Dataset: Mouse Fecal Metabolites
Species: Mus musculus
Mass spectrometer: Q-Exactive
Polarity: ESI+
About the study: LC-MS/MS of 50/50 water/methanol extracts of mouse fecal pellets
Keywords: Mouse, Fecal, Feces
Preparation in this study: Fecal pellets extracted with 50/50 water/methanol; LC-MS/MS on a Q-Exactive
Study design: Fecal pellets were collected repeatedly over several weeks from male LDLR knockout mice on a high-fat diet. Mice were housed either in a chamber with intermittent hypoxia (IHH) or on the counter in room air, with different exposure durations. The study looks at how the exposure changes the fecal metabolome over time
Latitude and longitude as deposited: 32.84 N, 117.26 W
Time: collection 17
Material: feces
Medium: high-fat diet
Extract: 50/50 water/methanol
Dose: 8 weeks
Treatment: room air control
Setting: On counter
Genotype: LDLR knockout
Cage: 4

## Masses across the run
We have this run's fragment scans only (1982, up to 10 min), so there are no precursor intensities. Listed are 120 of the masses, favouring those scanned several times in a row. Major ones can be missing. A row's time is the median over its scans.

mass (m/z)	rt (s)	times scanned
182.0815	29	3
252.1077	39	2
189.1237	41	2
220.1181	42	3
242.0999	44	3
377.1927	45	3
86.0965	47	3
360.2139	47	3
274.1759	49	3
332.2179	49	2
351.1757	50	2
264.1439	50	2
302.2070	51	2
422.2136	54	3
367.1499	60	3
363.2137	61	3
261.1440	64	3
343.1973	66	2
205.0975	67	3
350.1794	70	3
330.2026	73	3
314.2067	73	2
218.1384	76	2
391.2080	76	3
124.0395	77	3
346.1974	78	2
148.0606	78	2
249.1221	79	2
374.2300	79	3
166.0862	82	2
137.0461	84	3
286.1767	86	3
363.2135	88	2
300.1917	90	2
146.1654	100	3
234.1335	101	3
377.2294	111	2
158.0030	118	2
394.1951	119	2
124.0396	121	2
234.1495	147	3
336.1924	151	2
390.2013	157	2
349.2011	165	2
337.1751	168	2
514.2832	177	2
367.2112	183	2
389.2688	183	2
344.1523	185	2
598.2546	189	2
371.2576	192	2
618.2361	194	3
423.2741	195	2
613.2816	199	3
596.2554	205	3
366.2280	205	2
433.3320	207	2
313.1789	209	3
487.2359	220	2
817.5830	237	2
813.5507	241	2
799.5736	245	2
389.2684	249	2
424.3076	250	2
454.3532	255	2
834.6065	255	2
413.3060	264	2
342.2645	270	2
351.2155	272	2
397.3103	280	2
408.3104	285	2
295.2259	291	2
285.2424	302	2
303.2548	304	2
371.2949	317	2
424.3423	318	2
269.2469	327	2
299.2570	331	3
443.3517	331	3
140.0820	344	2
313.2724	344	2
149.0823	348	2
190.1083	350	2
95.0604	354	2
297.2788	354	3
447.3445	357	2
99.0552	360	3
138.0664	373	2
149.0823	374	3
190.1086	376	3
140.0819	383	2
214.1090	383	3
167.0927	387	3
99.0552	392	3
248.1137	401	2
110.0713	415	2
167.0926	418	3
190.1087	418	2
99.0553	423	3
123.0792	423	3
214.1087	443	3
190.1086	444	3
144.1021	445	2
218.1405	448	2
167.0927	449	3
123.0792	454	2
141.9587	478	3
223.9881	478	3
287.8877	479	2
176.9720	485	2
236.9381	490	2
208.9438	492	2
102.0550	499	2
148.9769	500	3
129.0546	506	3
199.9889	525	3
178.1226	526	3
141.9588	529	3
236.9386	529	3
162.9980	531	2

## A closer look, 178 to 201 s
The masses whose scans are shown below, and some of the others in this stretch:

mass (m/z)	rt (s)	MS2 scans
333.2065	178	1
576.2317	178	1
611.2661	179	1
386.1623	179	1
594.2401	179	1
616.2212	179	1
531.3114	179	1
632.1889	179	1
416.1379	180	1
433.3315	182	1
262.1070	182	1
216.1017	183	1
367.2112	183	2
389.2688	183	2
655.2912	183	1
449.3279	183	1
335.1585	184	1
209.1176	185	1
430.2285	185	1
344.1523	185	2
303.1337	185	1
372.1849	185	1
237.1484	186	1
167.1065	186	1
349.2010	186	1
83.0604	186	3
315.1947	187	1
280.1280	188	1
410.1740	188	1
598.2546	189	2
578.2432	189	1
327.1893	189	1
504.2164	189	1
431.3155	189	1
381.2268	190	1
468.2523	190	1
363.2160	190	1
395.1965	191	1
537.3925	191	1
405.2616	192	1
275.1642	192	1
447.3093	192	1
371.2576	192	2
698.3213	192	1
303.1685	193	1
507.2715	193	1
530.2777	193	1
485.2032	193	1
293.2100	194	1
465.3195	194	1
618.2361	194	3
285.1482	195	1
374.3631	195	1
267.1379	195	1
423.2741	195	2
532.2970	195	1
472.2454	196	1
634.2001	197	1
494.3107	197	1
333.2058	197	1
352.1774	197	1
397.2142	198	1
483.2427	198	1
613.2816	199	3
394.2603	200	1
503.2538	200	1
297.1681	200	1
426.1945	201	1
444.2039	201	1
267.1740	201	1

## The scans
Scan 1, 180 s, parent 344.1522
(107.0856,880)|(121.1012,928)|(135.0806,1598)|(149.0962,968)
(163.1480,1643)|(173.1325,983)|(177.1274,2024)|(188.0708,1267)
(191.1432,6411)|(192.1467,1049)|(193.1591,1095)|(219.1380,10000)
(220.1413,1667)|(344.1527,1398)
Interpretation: Ion C16H26NO5S+, likely [M+H]+ of C16H25NO5S; structure open.
Annotated peaks:
  344.1527 precursor
  219.1380 C14H19O2+ (C2H7NO3S lost)
  193.1591 C13H21O+ (C3H5NO4S lost)
  191.1432 C13H19O+ (C3H7NO4S lost)
  188.0708 C11H10NO2+
  177.1274 C12H17O+ (C4H9NO4S lost)
  173.1325 C13H17+ (C3H9NO5S lost)
  163.1480 C12H19+ (C4H7NO5S lost)
  149.0962 C10H13O+ (C6H13NO4S lost)
  135.0806 C9H11O+
  121.1012 C9H13+
  107.0856 C8H11+

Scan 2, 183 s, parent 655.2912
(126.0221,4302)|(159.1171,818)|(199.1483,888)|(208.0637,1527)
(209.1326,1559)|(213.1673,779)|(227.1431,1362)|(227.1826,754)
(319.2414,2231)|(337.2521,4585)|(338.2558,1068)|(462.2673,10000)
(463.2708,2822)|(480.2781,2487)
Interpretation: Ion C28H51N2O11S2+, likely [M+NH4]+ of C28H47NO11S2; structure open. Likely class: Steroids and steroid derivatives.
Annotated peaks:
  227.1826 C14H27S+
  227.1431 C16H19O+
  213.1673 C13H25S+
  208.0637 C7H14NO4S+
  199.1483 C15H19+
  159.1171 C12H15+
  126.0221 C2H8NO3S+

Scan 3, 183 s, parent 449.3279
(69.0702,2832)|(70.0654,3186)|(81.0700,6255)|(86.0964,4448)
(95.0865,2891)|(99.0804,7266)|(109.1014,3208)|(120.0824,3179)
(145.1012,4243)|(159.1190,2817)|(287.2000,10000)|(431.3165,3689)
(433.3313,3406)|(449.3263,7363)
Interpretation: Neutral losses: H2O to 431.3165. By mass alone: 145.1012 C11H13+, 109.1014 C8H13+, 95.0865 C7H11+, 86.0964 C5H12N+, 81.0700 C6H9+, 70.0654 C4H8N+, 69.0702 C5H9+. Often a marker: 86.0964 (leucine or isoleucine immonium), 70.0654 (proline immonium); isomers are possible.

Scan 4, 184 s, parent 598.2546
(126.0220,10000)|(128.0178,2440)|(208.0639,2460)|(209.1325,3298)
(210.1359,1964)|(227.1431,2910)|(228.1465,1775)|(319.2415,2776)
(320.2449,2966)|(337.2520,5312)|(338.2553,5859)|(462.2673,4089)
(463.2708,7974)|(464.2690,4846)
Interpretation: Unassigned.

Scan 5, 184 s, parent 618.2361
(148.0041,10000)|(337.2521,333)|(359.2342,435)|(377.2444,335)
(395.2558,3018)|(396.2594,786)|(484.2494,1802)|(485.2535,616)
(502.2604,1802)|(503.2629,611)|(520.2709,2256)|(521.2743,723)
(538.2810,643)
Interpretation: [M+Na]+ of C26H45NO10S2; a weak lead is 3-Sulfocholyltaurine, CC(CCC(=O)NCCS(=O)(=O)O)C1CCC2C3C(O)CC4CC(OS(=O)(=O)O)CCC4(C)C3CC(O)C12C or something close to it. Likely class: Steroids and steroid derivatives.
Annotated peaks:
  538.2810 C26H45NNaO7S+ (SO3 lost)
  520.2709 C26H43NNaO6S+ (H2O4S lost)
Candidates for C26H45NO10S2 [M+Na]+, with the chance of each:
  3-Sulfocholyltaurine, CC(CCC(=O)NCCS(=O)(=O)O)C1CCC2C3C(O)CC4CC(OS(=O)(=O)O)CCC4(C)C3CC(O)C12C, p=0.14
  CC(CCC(=O)NCCS(=O)(=O)O)C1CCC2C3C(OS(=O)(=O)O)CC4CC(O)CCC4(C)C3CC(O)C12C, p=0.09
  CC(CCC(=O)NCCS(=O)(=O)O)C1CCC2C3C(OS(=O)(=O)O)C(O)C4CC(O)CCC4(C)C3CCC12C, p=0.07
  none of these, p=0.70

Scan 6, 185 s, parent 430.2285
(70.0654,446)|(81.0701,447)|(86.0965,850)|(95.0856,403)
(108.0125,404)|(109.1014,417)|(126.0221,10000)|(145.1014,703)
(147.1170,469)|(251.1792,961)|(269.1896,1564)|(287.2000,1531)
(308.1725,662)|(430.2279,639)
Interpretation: By mass alone: 145.1014 C11H13+, 86.0965 C5H12N+.

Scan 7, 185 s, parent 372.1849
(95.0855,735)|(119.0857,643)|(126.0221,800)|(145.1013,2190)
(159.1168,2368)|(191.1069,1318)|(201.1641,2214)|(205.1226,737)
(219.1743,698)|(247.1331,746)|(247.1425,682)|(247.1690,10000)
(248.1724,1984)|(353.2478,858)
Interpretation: Tentative composition C18H30NO5S+.
Annotated peaks:
  247.1690 C16H23O2+ (C2H7NO3S lost)
  247.1331 C15H19O3+
  219.1743 C15H23O+ (C3H7NO4S lost)
  205.1226 C13H17O2+ (C5H13NO3S lost)
  201.1641 C15H21+ (C3H9NO5S lost)
  191.1069 C12H15O2+ (C6H15NO3S lost)
  159.1168 C12H15+
  145.1013 C11H13+
  126.0221 C2H8NO3S+
  119.0857 C9H11+
  95.0855 C7H11+

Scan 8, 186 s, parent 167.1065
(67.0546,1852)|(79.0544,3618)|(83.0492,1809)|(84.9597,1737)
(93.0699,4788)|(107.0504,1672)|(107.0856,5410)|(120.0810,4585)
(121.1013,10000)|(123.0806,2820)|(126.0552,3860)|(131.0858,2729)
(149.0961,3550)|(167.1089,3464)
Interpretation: Neutral losses: H2O to 149.0961, 2 H2O to 131.0858, CH2O2 to 121.1013, C2H4O2 to 107.0856. By mass alone: 121.1013 C9H13+, 120.0810 C8H10N+, 107.0856 C8H11+, 107.0504 C7H7O+, 93.0699 C7H9+, 79.0544 C6H7+, 67.0546 C5H7+. Often a marker: 120.0810 (phenylalanine immonium); isomers are possible.

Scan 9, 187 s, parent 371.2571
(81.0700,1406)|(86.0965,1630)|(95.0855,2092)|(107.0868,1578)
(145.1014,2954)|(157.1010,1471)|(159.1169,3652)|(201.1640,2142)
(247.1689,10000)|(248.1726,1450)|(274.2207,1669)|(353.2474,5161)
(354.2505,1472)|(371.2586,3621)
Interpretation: Neutral losses: H2O to 353.2474. By mass alone: 159.1169 C12H15+, 157.1010 C12H13+, 145.1014 C11H13+, 107.0868 C8H11+, 95.0855 C7H11+, 86.0965 C5H12N+, 81.0700 C6H9+. Often a marker: 86.0965 (leucine or isoleucine immonium); isomers are possible.

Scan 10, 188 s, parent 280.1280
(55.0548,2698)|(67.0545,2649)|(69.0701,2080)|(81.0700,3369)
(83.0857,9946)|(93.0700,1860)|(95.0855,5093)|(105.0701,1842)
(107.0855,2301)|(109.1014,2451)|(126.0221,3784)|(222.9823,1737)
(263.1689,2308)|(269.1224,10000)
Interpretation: By mass alone: 109.1014 C8H13+, 107.0855 C8H11+, 105.0701 C8H9+, 95.0855 C7H11+, 93.0700 C7H9+, 83.0857 C6H11+, 81.0700 C6H9+, 69.0701 C5H9+, 67.0545 C5H7+, 55.0548 C4H7+.

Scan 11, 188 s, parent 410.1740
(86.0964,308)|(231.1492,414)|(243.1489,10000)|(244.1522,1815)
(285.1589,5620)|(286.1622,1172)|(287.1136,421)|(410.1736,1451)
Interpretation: Tentative composition C19H28N3O5S+.
Annotated peaks:
  410.1736 precursor
  285.1589 C17H21N2O2+ (C2H7NO3S lost)
  243.1489 C15H19N2O+ (C4H9NO4S lost)
  231.1492 C14H19N2O+ (C5H9NO4S lost)

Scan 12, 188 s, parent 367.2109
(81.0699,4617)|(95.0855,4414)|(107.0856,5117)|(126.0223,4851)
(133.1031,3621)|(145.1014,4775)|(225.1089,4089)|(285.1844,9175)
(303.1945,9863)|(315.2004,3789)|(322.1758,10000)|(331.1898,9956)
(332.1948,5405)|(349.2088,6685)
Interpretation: Neutral losses: 2 H2O to 331.1898, CH2O2 + H2O to 303.1945. By mass alone: 145.1014 C11H13+, 107.0856 C8H11+, 95.0855 C7H11+, 81.0699 C6H9+.

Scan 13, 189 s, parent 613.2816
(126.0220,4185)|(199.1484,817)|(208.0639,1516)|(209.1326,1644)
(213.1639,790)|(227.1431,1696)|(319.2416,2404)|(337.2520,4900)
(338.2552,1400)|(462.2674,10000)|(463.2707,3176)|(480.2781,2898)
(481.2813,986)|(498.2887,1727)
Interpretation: Comes out with scan 5, and the two masses fit one molecule, C26H45NO10S2, as [M+Na]+ there and [M+NH4]+ here. [M+NH4]+ of C26H45NO10S2; a weak lead is 3-Sulfocholyltaurine, CC(CCC(=O)NCCS(=O)(=O)O)C1CCC2C3C(O)CC4CC(OS(=O)(=O)O)CCC4(C)C3CC(O)C12C or something close to it. Likely class: Steroids and steroid derivatives.
Annotated peaks:
  498.2887 C23H48NO6S2+ (C3HNO4 lost)
  227.1431 C16H19O+
  213.1639 C16H21+
  208.0639 C7H14NO4S+
  199.1484 C15H19+
  126.0220 C2H8NO3S+
Candidates for C26H45NO10S2 [M+NH4]+, with the chance of each:
  3-Sulfocholyltaurine, CC(CCC(=O)NCCS(=O)(=O)O)C1CCC2C3C(O)CC4CC(OS(=O)(=O)O)CCC4(C)C3CC(O)C12C, p=0.28
  CC(CCC(=O)NCCS(=O)(=O)O)C1CCC2C3C(OS(=O)(=O)O)CC4CC(O)CCC4(C)C3CC(O)C12C, p=0.14
  CC(CCC(=O)NCCS(=O)(=O)O)C1CCC2C3C(O)CC4CC(O)CCC4(C)C3CC(OS(=O)(=O)O)C12C (in silico), p=0.03
  none of these, p=0.55

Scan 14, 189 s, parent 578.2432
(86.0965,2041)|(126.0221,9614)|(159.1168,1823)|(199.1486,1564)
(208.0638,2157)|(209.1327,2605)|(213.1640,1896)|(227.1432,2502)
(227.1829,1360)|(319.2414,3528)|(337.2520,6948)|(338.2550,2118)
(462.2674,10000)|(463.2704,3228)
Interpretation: [M+H-H2O]+ of C26H45NO10S2; a weak lead is 3-Sulfocholyltaurine, CC(CCC(=O)NCCS(=O)(=O)O)C1CCC2C3C(O)CC4CC(OS(=O)(=O)O)CCC4(C)C3CC(O)C12C or something close to it. Likely class: Steroids and steroid derivatives.
Annotated peaks:
  337.2520 C24H33O+
  319.2414 C24H31+
  227.1829 C14H27S+
  227.1432 C16H19O+
  213.1640 C16H21+
  209.1327 C16H17+
  208.0638 C7H14NO4S+
  199.1486 C15H19+
  159.1168 C12H15+
  126.0221 C2H8NO3S+
  86.0965 C5H12N+
Candidates, with the chance of each:
  3-Sulfocholyltaurine, CC(CCC(=O)NCCS(=O)(=O)O)C1CCC2C3C(O)CC4CC(OS(=O)(=O)O)CCC4(C)C3CC(O)C12C as [M+H-H2O]+, p=0.20
  CC(CCC(=O)NCCS(=O)(=O)O)C1CCC2C3C(OS(=O)(=O)O)CC4CC(O)CCC4(C)C3CC(O)C12C as [M+H-H2O]+, p=0.07
  CC(CCC(=O)NCCS(=O)(=O)O)C1CCC2C3C(O)C=C4CC(OS(=O)(=O)O)CCC4(C)C3CCC12C as [M+H]+, p=0.06
  none of these, p=0.67

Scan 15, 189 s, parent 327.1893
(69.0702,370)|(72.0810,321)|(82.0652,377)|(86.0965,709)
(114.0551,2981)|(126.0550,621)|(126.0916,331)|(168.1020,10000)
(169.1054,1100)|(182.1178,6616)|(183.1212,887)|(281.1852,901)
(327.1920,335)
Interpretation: Ion C16H27N2O5+, likely [M+H]+ of C16H26N2O5; structure open.
Annotated peaks:
  327.1920 precursor
  281.1852 C15H25N2O3+ (CH2O2 lost)
  182.1178 C10H16NO2+ (C6H11NO3 lost)
  168.1020 C9H14NO2+ (C7H13NO3 lost)
  126.0550 C6H8NO2+
  114.0551 C5H8NO2+
  86.0965 C5H12N+

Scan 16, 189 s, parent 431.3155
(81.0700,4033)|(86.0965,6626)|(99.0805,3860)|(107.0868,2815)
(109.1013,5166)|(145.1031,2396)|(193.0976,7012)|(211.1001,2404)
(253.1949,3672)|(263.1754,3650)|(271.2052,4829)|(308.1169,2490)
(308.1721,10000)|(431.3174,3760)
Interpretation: By mass alone: 109.1013 C8H13+, 107.0868 C8H11+, 86.0965 C5H12N+, 81.0700 C6H9+. Often a marker: 86.0965 (leucine or isoleucine immonium); isomers are possible.

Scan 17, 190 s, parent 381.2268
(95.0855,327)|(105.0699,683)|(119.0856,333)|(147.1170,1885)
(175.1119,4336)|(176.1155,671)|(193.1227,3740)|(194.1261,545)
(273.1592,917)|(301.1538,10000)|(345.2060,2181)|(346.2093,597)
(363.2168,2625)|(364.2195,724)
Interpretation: Tentative composition C21H33O6+. Another ion of the same compound would help confirm this.
Annotated peaks:
  363.2168 C21H31O5+ (H2O lost)
  345.2060 C21H29O4+ (2 H2O lost)
  193.1227 C12H17O2+ (C9H16O4 lost)
  175.1119 C12H15O+
  147.1170 C11H15+
  105.0699 C8H9+

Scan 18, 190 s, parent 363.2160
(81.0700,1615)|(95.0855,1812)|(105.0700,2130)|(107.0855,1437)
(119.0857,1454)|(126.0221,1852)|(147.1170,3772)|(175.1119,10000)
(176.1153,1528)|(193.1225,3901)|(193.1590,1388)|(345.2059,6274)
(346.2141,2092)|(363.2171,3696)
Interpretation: Neutral losses: H2O to 345.2059. By mass alone: 147.1170 C11H15+, 119.0857 C9H11+, 107.0855 C8H11+, 105.0700 C8H9+, 95.0855 C7H11+, 81.0700 C6H9+.

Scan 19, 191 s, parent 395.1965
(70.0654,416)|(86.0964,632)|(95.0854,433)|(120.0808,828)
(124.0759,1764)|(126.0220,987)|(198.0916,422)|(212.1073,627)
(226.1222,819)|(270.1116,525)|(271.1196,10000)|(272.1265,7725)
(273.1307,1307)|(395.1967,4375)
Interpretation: Tentative composition C23H27N2O4+.
Annotated peaks:
  395.1967 precursor
  272.1265 C16H18NO3+ (C7H9NO lost)
  271.1196 C16H17NO3+•
  270.1116 C16H16NO3+ (C7H11NO lost)
  226.1222 C15H16NO+ (C8H11NO3 lost)
  212.1073 C14H14NO+ (C9H13NO3 lost)
  198.0916 C13H12NO+ (C10H15NO3 lost)
  124.0759 C7H10NO+
  120.0808 C8H10N+
  95.0854 C7H11+
  86.0964 C5H12N+
  70.0654 C4H8N+

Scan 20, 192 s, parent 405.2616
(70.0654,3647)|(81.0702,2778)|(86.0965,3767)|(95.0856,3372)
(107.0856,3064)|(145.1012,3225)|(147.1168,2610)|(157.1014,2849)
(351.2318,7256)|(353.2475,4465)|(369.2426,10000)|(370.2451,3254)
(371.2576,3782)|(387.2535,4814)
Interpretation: Neutral losses: H2O to 387.2535, 2 H2O to 369.2426, 3 H2O to 351.2318. By mass alone: 157.1014 C12H13+, 147.1168 C11H15+, 145.1012 C11H13+, 107.0856 C8H11+, 95.0856 C7H11+, 86.0965 C5H12N+, 81.0702 C6H9+, 70.0654 C4H8N+. Often a marker: 86.0965 (leucine or isoleucine immonium), 70.0654 (proline immonium); isomers are possible.

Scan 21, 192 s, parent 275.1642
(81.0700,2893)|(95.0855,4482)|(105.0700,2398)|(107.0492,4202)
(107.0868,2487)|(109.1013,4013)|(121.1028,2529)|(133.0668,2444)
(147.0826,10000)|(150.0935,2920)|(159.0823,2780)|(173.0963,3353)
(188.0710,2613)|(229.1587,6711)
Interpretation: Neutral losses: CH2O2 to 229.1587. By mass alone: 109.1013 C8H13+, 107.0868 C8H11+, 105.0700 C8H9+, 95.0855 C7H11+, 81.0700 C6H9+.

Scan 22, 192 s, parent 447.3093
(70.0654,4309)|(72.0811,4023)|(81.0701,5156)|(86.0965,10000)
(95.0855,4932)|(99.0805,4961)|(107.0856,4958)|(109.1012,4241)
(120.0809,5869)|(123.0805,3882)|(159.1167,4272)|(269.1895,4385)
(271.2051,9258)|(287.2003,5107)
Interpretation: Formula candidates: C22H43N2O7+ 0.12. By mass alone: 159.1167 C12H15+, 120.0809 C8H10N+, 109.1012 C8H13+, 107.0856 C8H11+, 95.0855 C7H11+, 86.0965 C5H12N+, 81.0701 C6H9+, 72.0811 C4H10N+, 70.0654 C4H8N+. Often a marker: 120.0809 (phenylalanine immonium), 86.0965 (leucine or isoleucine immonium), 70.0654 (proline immonium); isomers are possible.

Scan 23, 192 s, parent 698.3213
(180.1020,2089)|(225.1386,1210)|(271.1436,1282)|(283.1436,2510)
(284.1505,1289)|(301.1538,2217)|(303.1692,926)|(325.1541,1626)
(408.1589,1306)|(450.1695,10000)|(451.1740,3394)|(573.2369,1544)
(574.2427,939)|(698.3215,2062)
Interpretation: Ion C35H48N5O8S+, likely [M+H]+ of C35H47N5O8S; structure open. Likely class: Tetrapyrroles and derivatives.
Annotated peaks:
  698.3215 precursor
  573.2369 C28H37N4O7S+ (C7H11NO lost)
  180.1020 C10H14NO2+

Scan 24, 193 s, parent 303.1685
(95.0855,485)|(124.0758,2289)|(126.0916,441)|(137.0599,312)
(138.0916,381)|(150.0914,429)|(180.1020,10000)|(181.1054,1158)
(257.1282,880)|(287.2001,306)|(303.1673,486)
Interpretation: Ion C17H23N2O3+, likely [M+H]+ of C17H22N2O3; structure open.
Annotated peaks:
  303.1673 precursor
  257.1282 C15H17N2O2+ (C2H6O lost)
  180.1020 C10H14NO2+ (C7H9NO lost)
  150.0914 C9H12NO+ (C8H11NO2 lost)
  126.0916 C7H12NO+ (C10H11NO2 lost)
  124.0758 C7H10NO+ (C10H13NO2 lost)
  95.0855 C7H11+

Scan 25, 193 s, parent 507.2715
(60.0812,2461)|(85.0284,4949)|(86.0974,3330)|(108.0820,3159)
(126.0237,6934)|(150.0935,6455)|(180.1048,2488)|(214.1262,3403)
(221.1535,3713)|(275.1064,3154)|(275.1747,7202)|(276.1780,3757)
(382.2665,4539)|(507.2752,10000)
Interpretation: Ion C23H43N2O8S+, likely [M+H]+ of C23H42N2O8S; structure open. A better scan would help confirm this.
Annotated peaks:
  507.2752 precursor
  276.1780 C17H26NS+
  275.1747 C16H23N2O2+
  221.1535 C14H21O2+
  214.1262 C11H20NOS+
  180.1048 C7H18NO2S+
  126.0237 C5H6N2S+•
  108.0820 C7H10N+
  86.0974 C5H12N+
  85.0284 C4H5O2+
  60.0812 C3H10N+

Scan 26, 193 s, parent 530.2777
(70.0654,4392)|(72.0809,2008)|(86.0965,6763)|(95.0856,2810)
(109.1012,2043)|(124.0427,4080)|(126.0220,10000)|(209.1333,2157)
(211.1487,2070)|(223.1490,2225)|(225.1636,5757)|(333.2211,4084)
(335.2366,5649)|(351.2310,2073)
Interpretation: Tentative composition C26H44NO8S+. A better scan would help confirm this.
Annotated peaks:
  351.2310 C24H31O2+
  335.2366 C24H31O+
  333.2211 C24H29O+
  225.1636 C17H21+
  223.1490 C17H19+
  211.1487 C16H19+
  209.1333 C16H17+
  109.1012 C8H13+
  95.0856 C7H11+

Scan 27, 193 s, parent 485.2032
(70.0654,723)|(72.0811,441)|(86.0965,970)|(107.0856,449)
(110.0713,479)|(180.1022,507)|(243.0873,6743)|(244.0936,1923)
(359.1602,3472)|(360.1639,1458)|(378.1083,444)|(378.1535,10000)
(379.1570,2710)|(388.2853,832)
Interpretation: By mass alone: 86.0965 C5H12N+, 70.0654 C4H8N+.

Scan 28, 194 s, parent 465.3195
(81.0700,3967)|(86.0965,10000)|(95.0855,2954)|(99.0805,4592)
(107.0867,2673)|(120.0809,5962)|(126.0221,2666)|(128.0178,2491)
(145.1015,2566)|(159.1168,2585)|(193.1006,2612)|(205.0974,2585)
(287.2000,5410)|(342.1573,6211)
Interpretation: By mass alone: 159.1168 C12H15+, 145.1015 C11H13+, 120.0809 C8H10N+, 107.0867 C8H11+, 95.0855 C7H11+, 86.0965 C5H12N+, 81.0700 C6H9+. Often a marker: 120.0809 (phenylalanine immonium), 86.0965 (leucine or isoleucine immonium); isomers are possible.

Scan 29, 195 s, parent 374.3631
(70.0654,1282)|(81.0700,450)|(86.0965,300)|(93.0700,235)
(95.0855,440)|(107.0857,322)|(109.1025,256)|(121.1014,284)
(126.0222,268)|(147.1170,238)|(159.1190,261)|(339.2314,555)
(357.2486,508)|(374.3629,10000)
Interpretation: By mass alone: 147.1170 C11H15+, 121.1014 C9H13+, 107.0857 C8H11+, 95.0855 C7H11+, 93.0700 C7H9+, 86.0965 C5H12N+, 81.0700 C6H9+, 70.0654 C4H8N+. Often a marker: 86.0965 (leucine or isoleucine immonium), 70.0654 (proline immonium); isomers are possible.

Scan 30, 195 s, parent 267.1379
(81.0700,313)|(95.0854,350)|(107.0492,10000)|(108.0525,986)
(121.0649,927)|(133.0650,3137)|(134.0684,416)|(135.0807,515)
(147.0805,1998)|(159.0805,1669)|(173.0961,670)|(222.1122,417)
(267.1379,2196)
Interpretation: Ion C18H19O2+, likely [M+H]+ of C18H18O2; structure open.
Annotated peaks:
  267.1379 precursor
  173.0961 C12H13O+ (C6H6O lost)
  159.0805 C11H11O+ (C7H8O lost)
  147.0805 C10H11O+ (C8H8O lost)
  135.0807 C9H11O+ (C9H8O lost)
  133.0650 C9H9O+ (C9H10O lost)
  121.0649 C8H9O+ (C10H10O lost)
  107.0492 C7H7O+ (C11H12O lost)
Candidates for C18H18O2 [M+H]+, with the chance of each:
  4b,5,6,10b,11,12-hexahydrochrysene-2,8-diol, Oc1ccc2c(c1)CCC1c3ccc(O)cc3CCC21, p=0.08
  Oc1ccc2c(c1)CCC1(C2)Cc2ccc(O)cc2C1, p=0.05
  Oc1ccc2c(c1)CC1(CC2)Cc2ccc(O)cc2C1, p=0.04
  none of these, p=0.83

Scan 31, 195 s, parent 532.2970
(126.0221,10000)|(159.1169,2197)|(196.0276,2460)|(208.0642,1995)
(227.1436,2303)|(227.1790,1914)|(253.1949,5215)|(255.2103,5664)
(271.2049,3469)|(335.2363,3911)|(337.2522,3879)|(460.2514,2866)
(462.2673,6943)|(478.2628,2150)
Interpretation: Ion C26H46NO8S+, likely [M+H]+ of C26H45NO8S; structure open. Likely class: Steroids and steroid derivatives.
Annotated peaks:
  478.2628 C26H40NO5S+ (3 H2O lost)
  460.2514 C26H38NO4S+
  337.2522 C24H33O+
  335.2363 C24H31O+
  271.2049 C19H27O+
  255.2103 C19H27+
  253.1949 C19H25+
  227.1790 C17H23+
  227.1436 C16H19O+
  208.0642 C7H14NO4S+
  196.0276 C5H10NO5S+
  159.1169 C12H15+
  126.0221 C2H8NO3S+
Candidates for C26H45NO8S [M+H]+, with the chance of each:
  CC(CCC(=O)NCCS(=O)(=O)O)C1CCC2(O)C3C(O)CC4CC(O)CC(O)C4(C)C3CCC12C, p=0.06
  CC(CCC(=O)NCCS(=O)(=O)O)C1CCC2C3C(O)C(O)C4CC(O)CCC4(C)C3CC(O)C12C (in silico), p=0.05
  CC(CCC(=O)NCCS(=O)(=O)O)C1CCC2C3C(O)CC4C(O)C(O)CCC4(C)C3CC(O)C12C, p=0.03
  none of these, p=0.86

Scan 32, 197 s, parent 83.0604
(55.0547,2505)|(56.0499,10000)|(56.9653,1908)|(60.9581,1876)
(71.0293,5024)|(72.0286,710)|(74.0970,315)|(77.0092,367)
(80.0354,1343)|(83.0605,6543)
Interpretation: The ion is C4H7N2+. A better scan would help confirm this.

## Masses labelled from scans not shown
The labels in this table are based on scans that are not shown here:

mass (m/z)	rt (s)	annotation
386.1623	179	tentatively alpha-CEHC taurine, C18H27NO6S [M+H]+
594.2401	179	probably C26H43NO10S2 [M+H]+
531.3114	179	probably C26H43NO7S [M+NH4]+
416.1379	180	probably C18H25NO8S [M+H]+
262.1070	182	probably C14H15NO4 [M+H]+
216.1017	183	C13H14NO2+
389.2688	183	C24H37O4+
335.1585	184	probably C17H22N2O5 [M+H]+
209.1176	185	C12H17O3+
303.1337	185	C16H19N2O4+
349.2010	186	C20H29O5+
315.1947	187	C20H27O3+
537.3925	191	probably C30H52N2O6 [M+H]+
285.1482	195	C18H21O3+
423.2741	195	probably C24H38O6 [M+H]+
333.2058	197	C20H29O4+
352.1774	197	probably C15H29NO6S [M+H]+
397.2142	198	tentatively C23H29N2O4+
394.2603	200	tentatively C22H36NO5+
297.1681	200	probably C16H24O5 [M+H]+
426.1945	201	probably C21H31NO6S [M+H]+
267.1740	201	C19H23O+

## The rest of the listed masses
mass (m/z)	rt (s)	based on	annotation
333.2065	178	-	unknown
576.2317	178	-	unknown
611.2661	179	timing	probably [M+NH4]+ of the molecule that gives 594.2401 (C26H43NO10S2)
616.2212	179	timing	probably [M+Na]+ of the molecule that gives 594.2401 (C26H43NO10S2)
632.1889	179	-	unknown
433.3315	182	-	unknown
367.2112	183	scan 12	unknown
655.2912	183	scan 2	probably C28H47NO11S2 [M+NH4]+
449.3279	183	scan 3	unknown
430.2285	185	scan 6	unknown
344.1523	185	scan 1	probably C16H25NO5S [M+H]+
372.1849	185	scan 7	tentatively C18H30NO5S+
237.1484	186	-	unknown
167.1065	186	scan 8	unknown
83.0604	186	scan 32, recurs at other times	probably C4H7N2+ (perhaps background, or a peak's tail)
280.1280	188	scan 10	unknown
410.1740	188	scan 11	tentatively C19H28N3O5S+
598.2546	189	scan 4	unknown
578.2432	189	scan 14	tentatively 3-Sulfocholyltaurine or an isomer, C26H45NO10S2 [M+H-H2O]+
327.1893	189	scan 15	probably C16H26N2O5 [M+H]+
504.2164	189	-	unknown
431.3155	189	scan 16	unknown
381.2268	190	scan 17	tentatively C21H33O6+
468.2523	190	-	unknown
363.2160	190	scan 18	unknown
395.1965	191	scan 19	tentatively C23H27N2O4+
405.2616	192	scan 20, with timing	probably [M+H-H2O]+ of the molecule that gives 423.2741 (C24H38O6)
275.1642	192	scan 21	unknown
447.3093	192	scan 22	unknown
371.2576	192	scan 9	unknown
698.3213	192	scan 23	probably C35H47N5O8S [M+H]+
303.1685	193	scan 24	probably C17H22N2O3 [M+H]+
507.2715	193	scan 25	probably C23H42N2O8S [M+H]+
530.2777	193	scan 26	tentatively C26H44NO8S+
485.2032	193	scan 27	unknown
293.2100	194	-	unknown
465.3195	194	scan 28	unknown
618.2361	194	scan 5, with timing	probably [M+Na]+ of the molecule that gives 613.2816 (tentatively 3-Sulfocholyltaurine or an isomer)
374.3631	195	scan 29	unknown
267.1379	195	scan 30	probably C18H18O2 [M+H]+
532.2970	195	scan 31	probably C26H45NO8S [M+H]+
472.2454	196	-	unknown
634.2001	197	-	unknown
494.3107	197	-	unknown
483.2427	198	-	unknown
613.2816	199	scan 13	tentatively 3-Sulfocholyltaurine or an isomer, C26H45NO10S2 [M+NH4]+
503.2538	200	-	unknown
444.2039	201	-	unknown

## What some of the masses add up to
- At 179 s, 3 masses probably come from one molecule, C26H43NO10S2: 594.2401 [M+H]+, 616.2212 [M+Na]+ and 611.2661 [M+NH4]+.
- At 195 s, 2 masses probably come from one molecule, C24H38O6: 423.2741 [M+H]+ and 405.2616 [M+H-H2O]+.
- At 199 s, 2 masses probably come from one molecule, tentatively 3-Sulfocholyltaurine or an isomer (C26H45NO10S2): 613.2816 [M+NH4]+ and 618.2361 [M+Na]+.